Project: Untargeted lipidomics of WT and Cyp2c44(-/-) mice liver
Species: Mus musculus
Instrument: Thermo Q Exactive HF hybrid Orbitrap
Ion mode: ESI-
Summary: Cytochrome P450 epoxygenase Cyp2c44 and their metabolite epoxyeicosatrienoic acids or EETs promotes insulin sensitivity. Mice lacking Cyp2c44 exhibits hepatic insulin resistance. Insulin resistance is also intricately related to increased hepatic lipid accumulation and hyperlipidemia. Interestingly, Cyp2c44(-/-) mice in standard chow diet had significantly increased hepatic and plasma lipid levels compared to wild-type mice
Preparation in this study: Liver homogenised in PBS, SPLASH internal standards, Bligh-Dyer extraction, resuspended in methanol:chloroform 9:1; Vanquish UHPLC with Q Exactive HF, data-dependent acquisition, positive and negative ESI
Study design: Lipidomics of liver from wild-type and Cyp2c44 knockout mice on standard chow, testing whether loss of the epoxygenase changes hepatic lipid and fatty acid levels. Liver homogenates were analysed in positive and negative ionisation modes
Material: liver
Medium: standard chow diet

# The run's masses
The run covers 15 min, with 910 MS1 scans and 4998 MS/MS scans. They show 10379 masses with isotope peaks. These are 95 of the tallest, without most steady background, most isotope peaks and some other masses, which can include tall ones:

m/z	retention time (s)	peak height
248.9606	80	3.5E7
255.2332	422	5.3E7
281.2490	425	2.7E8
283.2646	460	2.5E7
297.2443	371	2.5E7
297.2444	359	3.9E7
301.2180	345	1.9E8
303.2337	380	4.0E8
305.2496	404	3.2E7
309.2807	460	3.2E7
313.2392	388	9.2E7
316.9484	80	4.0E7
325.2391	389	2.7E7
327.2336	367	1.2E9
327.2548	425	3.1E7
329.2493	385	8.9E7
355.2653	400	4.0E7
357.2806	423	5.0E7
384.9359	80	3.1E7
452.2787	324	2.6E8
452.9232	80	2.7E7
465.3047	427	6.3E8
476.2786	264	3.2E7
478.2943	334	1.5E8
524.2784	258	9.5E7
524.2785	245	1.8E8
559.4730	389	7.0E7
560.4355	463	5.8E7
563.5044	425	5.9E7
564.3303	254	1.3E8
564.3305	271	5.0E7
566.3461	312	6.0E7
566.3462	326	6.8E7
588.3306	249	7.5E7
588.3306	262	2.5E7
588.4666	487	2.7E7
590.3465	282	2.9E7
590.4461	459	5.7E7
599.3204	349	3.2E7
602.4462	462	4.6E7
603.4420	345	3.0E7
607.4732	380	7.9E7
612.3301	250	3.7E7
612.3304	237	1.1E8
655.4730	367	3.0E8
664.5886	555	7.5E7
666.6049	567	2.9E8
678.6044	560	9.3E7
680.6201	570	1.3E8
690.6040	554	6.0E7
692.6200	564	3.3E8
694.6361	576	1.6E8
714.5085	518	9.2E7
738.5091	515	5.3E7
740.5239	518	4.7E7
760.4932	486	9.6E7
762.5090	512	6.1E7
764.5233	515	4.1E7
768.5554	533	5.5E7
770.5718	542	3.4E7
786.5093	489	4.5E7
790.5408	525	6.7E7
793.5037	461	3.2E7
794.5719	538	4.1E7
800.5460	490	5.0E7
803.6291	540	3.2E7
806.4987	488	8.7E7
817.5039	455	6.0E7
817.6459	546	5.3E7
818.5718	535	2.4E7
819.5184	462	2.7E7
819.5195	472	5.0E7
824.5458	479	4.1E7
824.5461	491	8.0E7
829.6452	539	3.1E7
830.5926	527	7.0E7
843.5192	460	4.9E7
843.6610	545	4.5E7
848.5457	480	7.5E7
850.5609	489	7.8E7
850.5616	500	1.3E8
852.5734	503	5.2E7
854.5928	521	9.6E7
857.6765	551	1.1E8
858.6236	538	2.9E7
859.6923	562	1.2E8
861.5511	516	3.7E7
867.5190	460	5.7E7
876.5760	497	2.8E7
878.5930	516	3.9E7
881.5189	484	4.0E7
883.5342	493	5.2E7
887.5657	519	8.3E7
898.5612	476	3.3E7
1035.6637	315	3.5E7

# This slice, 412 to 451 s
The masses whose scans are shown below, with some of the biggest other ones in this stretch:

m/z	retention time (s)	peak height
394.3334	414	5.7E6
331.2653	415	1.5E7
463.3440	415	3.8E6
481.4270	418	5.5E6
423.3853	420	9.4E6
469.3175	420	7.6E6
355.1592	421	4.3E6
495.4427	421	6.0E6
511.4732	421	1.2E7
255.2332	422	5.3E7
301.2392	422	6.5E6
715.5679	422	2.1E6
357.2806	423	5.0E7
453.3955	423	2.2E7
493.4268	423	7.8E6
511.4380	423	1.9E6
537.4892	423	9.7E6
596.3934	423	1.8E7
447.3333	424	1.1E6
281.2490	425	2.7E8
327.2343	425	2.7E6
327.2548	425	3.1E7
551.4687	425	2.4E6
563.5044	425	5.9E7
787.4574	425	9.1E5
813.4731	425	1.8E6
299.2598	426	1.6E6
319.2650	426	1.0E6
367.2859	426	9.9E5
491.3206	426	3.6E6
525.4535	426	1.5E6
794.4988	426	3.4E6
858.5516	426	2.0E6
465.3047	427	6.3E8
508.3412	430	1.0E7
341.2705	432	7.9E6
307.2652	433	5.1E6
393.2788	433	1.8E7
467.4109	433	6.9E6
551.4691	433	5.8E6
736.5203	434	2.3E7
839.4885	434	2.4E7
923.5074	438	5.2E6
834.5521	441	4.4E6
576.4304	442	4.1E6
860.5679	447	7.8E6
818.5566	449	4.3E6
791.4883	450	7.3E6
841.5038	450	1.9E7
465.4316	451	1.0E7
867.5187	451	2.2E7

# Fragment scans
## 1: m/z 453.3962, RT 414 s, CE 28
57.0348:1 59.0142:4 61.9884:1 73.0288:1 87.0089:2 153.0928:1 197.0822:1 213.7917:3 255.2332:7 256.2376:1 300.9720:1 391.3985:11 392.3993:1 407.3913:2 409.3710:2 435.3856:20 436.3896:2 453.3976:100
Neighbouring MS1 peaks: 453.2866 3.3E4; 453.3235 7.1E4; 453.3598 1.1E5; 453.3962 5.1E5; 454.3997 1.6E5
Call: Ion formula C28H53O4-; adduct and structure open. Estimated probability 1.00.
Fragment ions: 57.0348 = C3H5O- | 59.0142 = C2H3O2- | 73.0288 = C3H5O2- | 87.0089 = C3H3O3- | 153.0928 = C9H13O2- | 255.2332 = C16H31O2- | 407.3913 = C27H51O2- | 409.3710 = C26H49O3- | 435.3856 = C28H51O3- | 453.3976 = C28H53O4- precursor

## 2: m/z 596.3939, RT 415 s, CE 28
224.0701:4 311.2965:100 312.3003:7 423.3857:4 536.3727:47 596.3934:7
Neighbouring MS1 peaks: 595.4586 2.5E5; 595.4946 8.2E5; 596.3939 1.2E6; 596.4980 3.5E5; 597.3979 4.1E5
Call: [M+HCOO]- of LPC 20:0, C28H58NO7P (rule-based lipid annotation).
Fragment ions: 224.0701 = C7H15NO5P- | 311.2965 = C20H39O2- | 423.3857 = C27H51O3- | 536.3727 = C27H55NO7P- | 596.3934 = C29H59NO9P- precursor

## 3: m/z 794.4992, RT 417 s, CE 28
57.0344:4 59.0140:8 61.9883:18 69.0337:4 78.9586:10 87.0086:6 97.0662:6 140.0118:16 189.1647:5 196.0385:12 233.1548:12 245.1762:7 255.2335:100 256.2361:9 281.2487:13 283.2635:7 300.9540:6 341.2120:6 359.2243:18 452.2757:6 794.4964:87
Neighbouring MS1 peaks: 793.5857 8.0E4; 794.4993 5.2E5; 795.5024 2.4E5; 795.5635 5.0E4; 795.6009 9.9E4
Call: Ion formula C43H73NO10P-; adduct and structure open. Estimated probability 0.97. Class: Glycerophospholipids.
Fragment ions: 57.0344 = C3H5O- | 59.0140 = C2H3O2- | 78.9586 = O3P- | 87.0086 = C3H3O3- | 97.0662 = C6H9O- | 140.0118 = C2H7NO4P- | 189.1647 = C14H21- | 196.0385 = C5H11NO5P- | 233.1548 = C15H21O2- | 245.1762 = C13H25O4- | 255.2335 = C16H31O2- | 281.2487 = C18H33O2- | 341.2120 = C22H29O3- | 359.2243 = C22H31O4- | 794.4964 = C43H73NO10P- precursor

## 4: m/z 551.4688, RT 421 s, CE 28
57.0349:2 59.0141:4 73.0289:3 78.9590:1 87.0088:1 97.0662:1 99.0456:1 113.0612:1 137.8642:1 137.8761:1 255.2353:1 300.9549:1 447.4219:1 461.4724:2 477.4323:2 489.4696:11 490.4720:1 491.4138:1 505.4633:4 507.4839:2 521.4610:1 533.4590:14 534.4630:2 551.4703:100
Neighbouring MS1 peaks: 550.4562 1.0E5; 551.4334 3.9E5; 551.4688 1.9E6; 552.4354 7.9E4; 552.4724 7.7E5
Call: Ion formula C34H63O5-; adduct and structure open. Estimated probability 0.99.
Fragment ions: 57.0349 = C3H5O- | 59.0141 = C2H3O2- | 73.0289 = C3H5O2- | 87.0088 = C3H3O3- | 97.0662 = C6H9O- | 99.0456 = C5H7O2- | 113.0612 = C6H9O2- | 447.4219 = C30H55O2- | 461.4724 = C32H61O- | 477.4323 = C31H57O3- | 489.4696 = C33H61O2- | 505.4633 = C33H61O3- | 533.4590 = C34H61O4- | 551.4703 = C34H63O5- precursor

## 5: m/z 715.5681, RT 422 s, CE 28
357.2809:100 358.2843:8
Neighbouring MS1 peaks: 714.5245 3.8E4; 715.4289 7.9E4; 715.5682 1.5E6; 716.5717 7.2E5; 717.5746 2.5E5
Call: Tentative composition C48H75O4-. Another ion of the same compound would help confirm this. Estimated probability 0.82.
Fragment ions: 357.2809 = C24H37O2-

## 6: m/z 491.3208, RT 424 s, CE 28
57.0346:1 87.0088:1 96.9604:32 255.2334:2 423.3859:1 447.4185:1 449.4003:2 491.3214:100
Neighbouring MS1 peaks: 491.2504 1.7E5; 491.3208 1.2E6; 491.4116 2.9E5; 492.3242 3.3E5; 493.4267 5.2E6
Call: Likely formula C29H48O4S ([M-H]-, ion C29H47O4S-). Estimated probability 0.92. Class: Steroids and steroid derivatives.
Fragment ions: 57.0346 = C3H5O- | 87.0088 = C3H3O3- | 96.9604 = HO4S- | 255.2334 = C16H31O2- | 491.3214 = C29H47O4S- precursor
Chance of each structure for C29H48O4S [M-H]-: 10% Hymenosulfate, CC(=CC(C)C1CCC2C3CC=C4CC(OS(=O)(=O)O)CCC4(C)C3CCC12C)C(C)C(C)C | 90% other

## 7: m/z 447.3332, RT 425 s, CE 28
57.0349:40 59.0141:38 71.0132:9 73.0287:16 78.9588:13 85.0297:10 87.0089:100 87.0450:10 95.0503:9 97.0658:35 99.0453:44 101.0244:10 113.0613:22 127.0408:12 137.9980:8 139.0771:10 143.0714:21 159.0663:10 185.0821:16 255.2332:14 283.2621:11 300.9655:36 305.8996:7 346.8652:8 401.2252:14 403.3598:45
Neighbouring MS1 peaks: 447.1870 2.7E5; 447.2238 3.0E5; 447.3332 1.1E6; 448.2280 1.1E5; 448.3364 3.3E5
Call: Tentative composition C24H47O7-. Estimated probability 0.51.
Fragment ions: 57.0349 = C3H5O- | 59.0141 = C2H3O2- | 71.0132 = C3H3O2- | 73.0287 = C3H5O2- | 85.0297 = C4H5O2- | 87.0089 = C3H3O3- | 87.0450 = C4H7O2- | 95.0503 = C6H7O- | 97.0658 = C6H9O- | 99.0453 = C5H7O2- | 101.0244 = C4H5O3- | 113.0613 = C6H9O2- | 127.0408 = C6H7O3- | 139.0771 = C8H11O2- | 143.0714 = C7H11O3- | 159.0663 = C7H11O4- | 185.0821 = C9H13O4- | 255.2332 = C16H31O2-

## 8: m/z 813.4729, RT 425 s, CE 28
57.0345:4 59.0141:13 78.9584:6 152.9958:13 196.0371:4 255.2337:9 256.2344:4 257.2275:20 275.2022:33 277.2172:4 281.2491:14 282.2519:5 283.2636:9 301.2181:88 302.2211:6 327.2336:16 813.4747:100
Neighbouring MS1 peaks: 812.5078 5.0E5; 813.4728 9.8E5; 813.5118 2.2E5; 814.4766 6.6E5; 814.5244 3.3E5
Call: [M-H]- of PG 20:5_20:5, C46H71O10P (rule-based lipid annotation). Double-bond positions are not determined.
Fragment ions: 57.0345 = C3H5O- | 59.0141 = C2H3O2- | 78.9584 = O3P- | 152.9958 = C3H6O5P- | 255.2337 = C16H31O2- | 257.2275 = C19H29- | 275.2022 = C18H27O2- | 277.2172 = C18H29O2- | 281.2491 = C18H33O2- | 283.2636 = C18H35O2- | 301.2181 = C20H29O2- | 327.2336 = C22H31O2- | 813.4747 = C46H70O10P- precursor

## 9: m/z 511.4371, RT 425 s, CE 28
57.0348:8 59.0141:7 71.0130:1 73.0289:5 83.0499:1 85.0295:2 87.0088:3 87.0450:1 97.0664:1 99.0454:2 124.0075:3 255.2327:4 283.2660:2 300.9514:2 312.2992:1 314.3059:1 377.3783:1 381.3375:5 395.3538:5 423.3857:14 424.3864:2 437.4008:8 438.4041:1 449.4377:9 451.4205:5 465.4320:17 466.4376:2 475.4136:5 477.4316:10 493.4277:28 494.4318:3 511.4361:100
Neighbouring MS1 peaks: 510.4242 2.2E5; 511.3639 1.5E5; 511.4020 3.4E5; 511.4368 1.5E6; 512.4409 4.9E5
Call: Ion formula C31H59O5-; adduct and structure open. Estimated probability 0.99.
Fragment ions: 57.0348 = C3H5O- | 59.0141 = C2H3O2- | 71.0130 = C3H3O2- | 73.0289 = C3H5O2- | 83.0499 = C5H7O- | 85.0295 = C4H5O2- | 87.0088 = C3H3O3- | 87.0450 = C4H7O2- | 97.0664 = C6H9O- | 99.0454 = C5H7O2- | 255.2327 = C16H31O2- | 377.3783 = C26H49O- | 381.3375 = C24H45O3- | 395.3538 = C25H47O3- | 423.3857 = C27H51O3- | 437.4008 = C28H53O3- | 449.4377 = C30H57O2- | 465.4320 = C30H57O3- | 493.4277 = C31H57O4- | 511.4361 = C31H59O5- precursor

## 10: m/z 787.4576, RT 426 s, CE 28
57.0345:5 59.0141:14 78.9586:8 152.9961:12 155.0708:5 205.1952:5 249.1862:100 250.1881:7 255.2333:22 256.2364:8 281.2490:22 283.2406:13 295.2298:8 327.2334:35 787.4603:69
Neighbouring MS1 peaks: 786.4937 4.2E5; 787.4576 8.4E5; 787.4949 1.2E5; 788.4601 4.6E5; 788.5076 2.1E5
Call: Level 3: PG 16:3_22:6 | C44H69O10P | [M-H]-. Chain lengths come from the fragments; sn-positions and double-bond positions are open.
Fragment ions: 57.0345 = C3H5O- | 59.0141 = C2H3O2- | 78.9586 = O3P- | 152.9961 = C3H6O5P- | 155.0708 = C8H11O3- | 249.1862 = C16H25O2- | 255.2333 = C16H31O2- | 281.2490 = C18H33O2- | 327.2334 = C22H31O2- | 787.4603 = C44H68O10P- precursor

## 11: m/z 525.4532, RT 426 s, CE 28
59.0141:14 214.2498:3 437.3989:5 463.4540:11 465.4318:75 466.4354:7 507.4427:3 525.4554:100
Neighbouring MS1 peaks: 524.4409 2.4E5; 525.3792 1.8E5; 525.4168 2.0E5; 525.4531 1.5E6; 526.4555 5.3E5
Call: Ion formula C32H61O5-; adduct and structure open. Estimated probability 0.99.
Fragment ions: 59.0141 = C2H3O2- | 463.4540 = C31H59O2- | 465.4318 = C30H57O3- | 507.4427 = C32H59O4- | 525.4554 = C32H61O5- precursor

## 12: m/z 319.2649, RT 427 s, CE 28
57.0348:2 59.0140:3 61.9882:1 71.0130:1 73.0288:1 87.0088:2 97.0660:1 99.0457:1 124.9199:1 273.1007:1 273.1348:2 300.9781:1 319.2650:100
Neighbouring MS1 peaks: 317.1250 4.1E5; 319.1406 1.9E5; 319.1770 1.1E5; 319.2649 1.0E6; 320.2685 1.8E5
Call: Tentative composition C21H35O2-. Estimated probability 0.58.
Fragment ions: 57.0348 = C3H5O- | 59.0140 = C2H3O2- | 71.0130 = C3H3O2- | 73.0288 = C3H5O2- | 97.0660 = C6H9O- | 99.0457 = C5H7O2- | 319.2650 = C21H35O2- precursor

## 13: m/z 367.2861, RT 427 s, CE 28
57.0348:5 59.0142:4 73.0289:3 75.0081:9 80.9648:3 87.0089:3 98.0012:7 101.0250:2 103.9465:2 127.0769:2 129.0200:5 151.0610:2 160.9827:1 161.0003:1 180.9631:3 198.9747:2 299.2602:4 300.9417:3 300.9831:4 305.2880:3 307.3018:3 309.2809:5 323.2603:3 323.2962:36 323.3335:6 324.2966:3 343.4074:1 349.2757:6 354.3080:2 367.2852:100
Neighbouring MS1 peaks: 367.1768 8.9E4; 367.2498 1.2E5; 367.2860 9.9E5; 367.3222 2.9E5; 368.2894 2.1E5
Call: Likely formula C22H40O4 ([M-H]-, ion C22H39O4-). Estimated probability 0.91. Class: Fatty Acyls.
Fragment ions: 57.0348 = C3H5O- | 59.0142 = C2H3O2- | 73.0289 = C3H5O2- | 75.0081 = C2H3O3- | 87.0089 = C3H3O3- | 98.0012 = C4H2O3-• | 101.0250 = C4H5O3- | 127.0769 = C7H11O2- | 129.0200 = C5H5O4- | 299.2602 = C18H35O3- | 309.2809 = C20H37O2- | 323.2603 = C20H35O3- | 323.2962 = C21H39O2- | 349.2757 = C22H37O3- | 367.2852 = C22H39O4- precursor

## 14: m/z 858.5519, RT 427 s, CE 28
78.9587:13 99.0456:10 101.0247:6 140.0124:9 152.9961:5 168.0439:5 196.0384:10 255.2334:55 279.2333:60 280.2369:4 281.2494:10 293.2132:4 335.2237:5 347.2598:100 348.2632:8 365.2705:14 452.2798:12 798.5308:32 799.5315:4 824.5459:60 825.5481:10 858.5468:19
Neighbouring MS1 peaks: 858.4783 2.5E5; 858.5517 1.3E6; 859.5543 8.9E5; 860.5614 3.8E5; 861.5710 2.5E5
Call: Probably PC 36:4;O2, C44H80NO10P, as [M+HCOO]-. A better scan would help confirm this. Estimated probability 0.73.
Fragment ions: 78.9587 = O3P- | 99.0456 = C5H7O2- | 101.0247 = C4H5O3- | 140.0124 = C2H7NO4P- | 152.9961 = C3H6O5P- | 168.0439 = C4H11NO4P- | 196.0384 = C5H11NO5P- | 255.2334 = C16H31O2- | 279.2333 = C18H31O2- | 281.2494 = C18H33O2- | 293.2132 = C18H29O3- | 335.2237 = C20H31O4- | 347.2598 = C22H35O3- | 365.2705 = C22H37O4- | 798.5308 = C43H77NO10P- | 858.5468 = C45H81NO12P- precursor

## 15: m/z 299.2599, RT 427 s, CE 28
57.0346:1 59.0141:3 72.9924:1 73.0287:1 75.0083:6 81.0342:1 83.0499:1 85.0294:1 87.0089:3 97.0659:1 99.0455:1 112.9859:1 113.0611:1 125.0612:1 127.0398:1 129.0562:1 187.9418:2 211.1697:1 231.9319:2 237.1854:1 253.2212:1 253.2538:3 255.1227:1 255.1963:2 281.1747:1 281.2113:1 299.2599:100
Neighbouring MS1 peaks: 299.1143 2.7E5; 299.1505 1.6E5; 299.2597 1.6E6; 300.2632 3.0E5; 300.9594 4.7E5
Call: Ion formula C18H35O3-; adduct and structure open. Estimated probability 0.99.
Fragment ions: 57.0346 = C3H5O- | 59.0141 = C2H3O2- | 72.9924 = C2HO3- | 73.0287 = C3H5O2- | 75.0083 = C2H3O3- | 81.0342 = C5H5O- | 83.0499 = C5H7O- | 85.0294 = C4H5O2- | 87.0089 = C3H3O3- | 97.0659 = C6H9O- | 99.0455 = C5H7O2- | 113.0611 = C6H9O2- | 125.0612 = C7H9O2- | 129.0562 = C6H9O3- | 211.1697 = C13H23O2- | 237.1854 = C15H25O2- | 253.2538 = C17H33O- | 255.1963 = C15H27O3- | 299.2599 = C18H35O3- precursor

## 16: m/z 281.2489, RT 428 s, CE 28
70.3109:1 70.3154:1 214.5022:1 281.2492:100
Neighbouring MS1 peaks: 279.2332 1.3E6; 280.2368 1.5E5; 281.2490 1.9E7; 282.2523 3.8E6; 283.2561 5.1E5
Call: Ion formula C18H33O2-; adduct and structure open. Another ion of the same compound would help confirm this.

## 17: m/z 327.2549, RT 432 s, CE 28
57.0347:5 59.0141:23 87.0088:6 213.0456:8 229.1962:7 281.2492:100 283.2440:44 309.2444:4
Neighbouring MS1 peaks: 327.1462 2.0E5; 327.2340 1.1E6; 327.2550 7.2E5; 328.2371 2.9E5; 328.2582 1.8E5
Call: Ion formula C19H35O4-; adduct and structure open. Estimated probability 1.00.
Fragment ions: 57.0347 = C3H5O- | 59.0141 = C2H3O2- | 87.0088 = C3H3O3- | 229.1962 = C17H25- | 281.2492 = C18H33O2- | 309.2444 = C19H33O3-

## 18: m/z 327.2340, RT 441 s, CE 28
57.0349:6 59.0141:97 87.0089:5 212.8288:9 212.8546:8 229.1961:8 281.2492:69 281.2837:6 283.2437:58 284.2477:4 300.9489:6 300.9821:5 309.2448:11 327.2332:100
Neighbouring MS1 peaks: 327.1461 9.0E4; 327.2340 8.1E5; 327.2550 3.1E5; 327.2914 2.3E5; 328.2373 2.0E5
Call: Ion formula C22H31O2-; adduct and structure open. Estimated probability 0.99. Class: Fatty Acyls. Possibly formed in the source.
Fragment ions: 57.0349 = C3H5O- | 59.0141 = C2H3O2- | 229.1961 = C17H25- | 283.2437 = C21H31- | 327.2332 = C22H31O2- precursor

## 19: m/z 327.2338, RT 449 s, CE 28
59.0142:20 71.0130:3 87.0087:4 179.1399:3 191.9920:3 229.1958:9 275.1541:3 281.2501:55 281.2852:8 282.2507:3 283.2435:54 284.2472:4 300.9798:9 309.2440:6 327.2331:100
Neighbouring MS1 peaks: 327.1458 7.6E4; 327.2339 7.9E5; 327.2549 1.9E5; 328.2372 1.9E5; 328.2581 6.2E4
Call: Ion formula C22H31O2-; adduct and structure open. Estimated probability 0.99. Class: Fatty Acyls. Possibly formed in the source.
Fragment ions: 59.0142 = C2H3O2- | 71.0130 = C3H3O2- | 229.1958 = C17H25- | 283.2435 = C21H31- | 327.2331 = C22H31O2- precursor

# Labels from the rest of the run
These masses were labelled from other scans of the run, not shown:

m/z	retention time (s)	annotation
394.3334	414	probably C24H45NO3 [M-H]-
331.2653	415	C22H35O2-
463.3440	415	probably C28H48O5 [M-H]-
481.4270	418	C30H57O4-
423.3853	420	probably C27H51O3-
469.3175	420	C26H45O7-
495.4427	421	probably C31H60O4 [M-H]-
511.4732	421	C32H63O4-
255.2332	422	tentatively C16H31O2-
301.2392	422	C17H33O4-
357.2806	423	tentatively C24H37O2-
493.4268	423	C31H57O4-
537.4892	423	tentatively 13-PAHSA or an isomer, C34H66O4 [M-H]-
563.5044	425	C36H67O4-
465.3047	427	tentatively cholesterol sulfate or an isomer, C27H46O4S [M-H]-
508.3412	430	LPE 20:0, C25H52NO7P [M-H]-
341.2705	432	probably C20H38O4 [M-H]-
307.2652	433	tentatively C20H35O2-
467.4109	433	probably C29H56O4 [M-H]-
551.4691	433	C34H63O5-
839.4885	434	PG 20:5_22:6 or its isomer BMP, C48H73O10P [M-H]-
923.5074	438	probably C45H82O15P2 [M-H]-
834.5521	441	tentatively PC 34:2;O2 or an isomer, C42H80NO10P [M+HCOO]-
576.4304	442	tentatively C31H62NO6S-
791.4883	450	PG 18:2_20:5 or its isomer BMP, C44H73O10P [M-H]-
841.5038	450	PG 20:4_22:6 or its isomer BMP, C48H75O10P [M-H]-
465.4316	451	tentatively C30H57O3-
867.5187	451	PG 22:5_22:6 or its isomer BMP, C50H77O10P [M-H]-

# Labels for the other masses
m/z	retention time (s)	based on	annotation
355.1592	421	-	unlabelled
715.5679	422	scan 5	tentatively C48H75O4-
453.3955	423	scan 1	C28H53O4-
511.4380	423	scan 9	C31H59O5-
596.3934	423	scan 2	LPC 20:0, C28H58NO7P [M+HCOO]-
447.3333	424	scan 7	tentatively C24H47O7-
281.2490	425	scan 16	probably C18H33O2-
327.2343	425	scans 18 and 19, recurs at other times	C22H31O2- (perhaps background, or a peak's tail)
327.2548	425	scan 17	C19H35O4-
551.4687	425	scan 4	C34H63O5-
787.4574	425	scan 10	PG 16:3_22:6 or its isomer BMP, C44H69O10P [M-H]-
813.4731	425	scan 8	PG 20:5_20:5 or its isomer BMP, C46H71O10P [M-H]-
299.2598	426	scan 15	C18H35O3-
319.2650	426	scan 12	tentatively C21H35O2-
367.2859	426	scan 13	probably C22H40O4 [M-H]-
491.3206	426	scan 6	probably C29H48O4S [M-H]-
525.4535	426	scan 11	C32H61O5-
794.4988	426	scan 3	C43H73NO10P-
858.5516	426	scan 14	likely PC 36:4;O2, C44H80NO10P [M+HCOO]-
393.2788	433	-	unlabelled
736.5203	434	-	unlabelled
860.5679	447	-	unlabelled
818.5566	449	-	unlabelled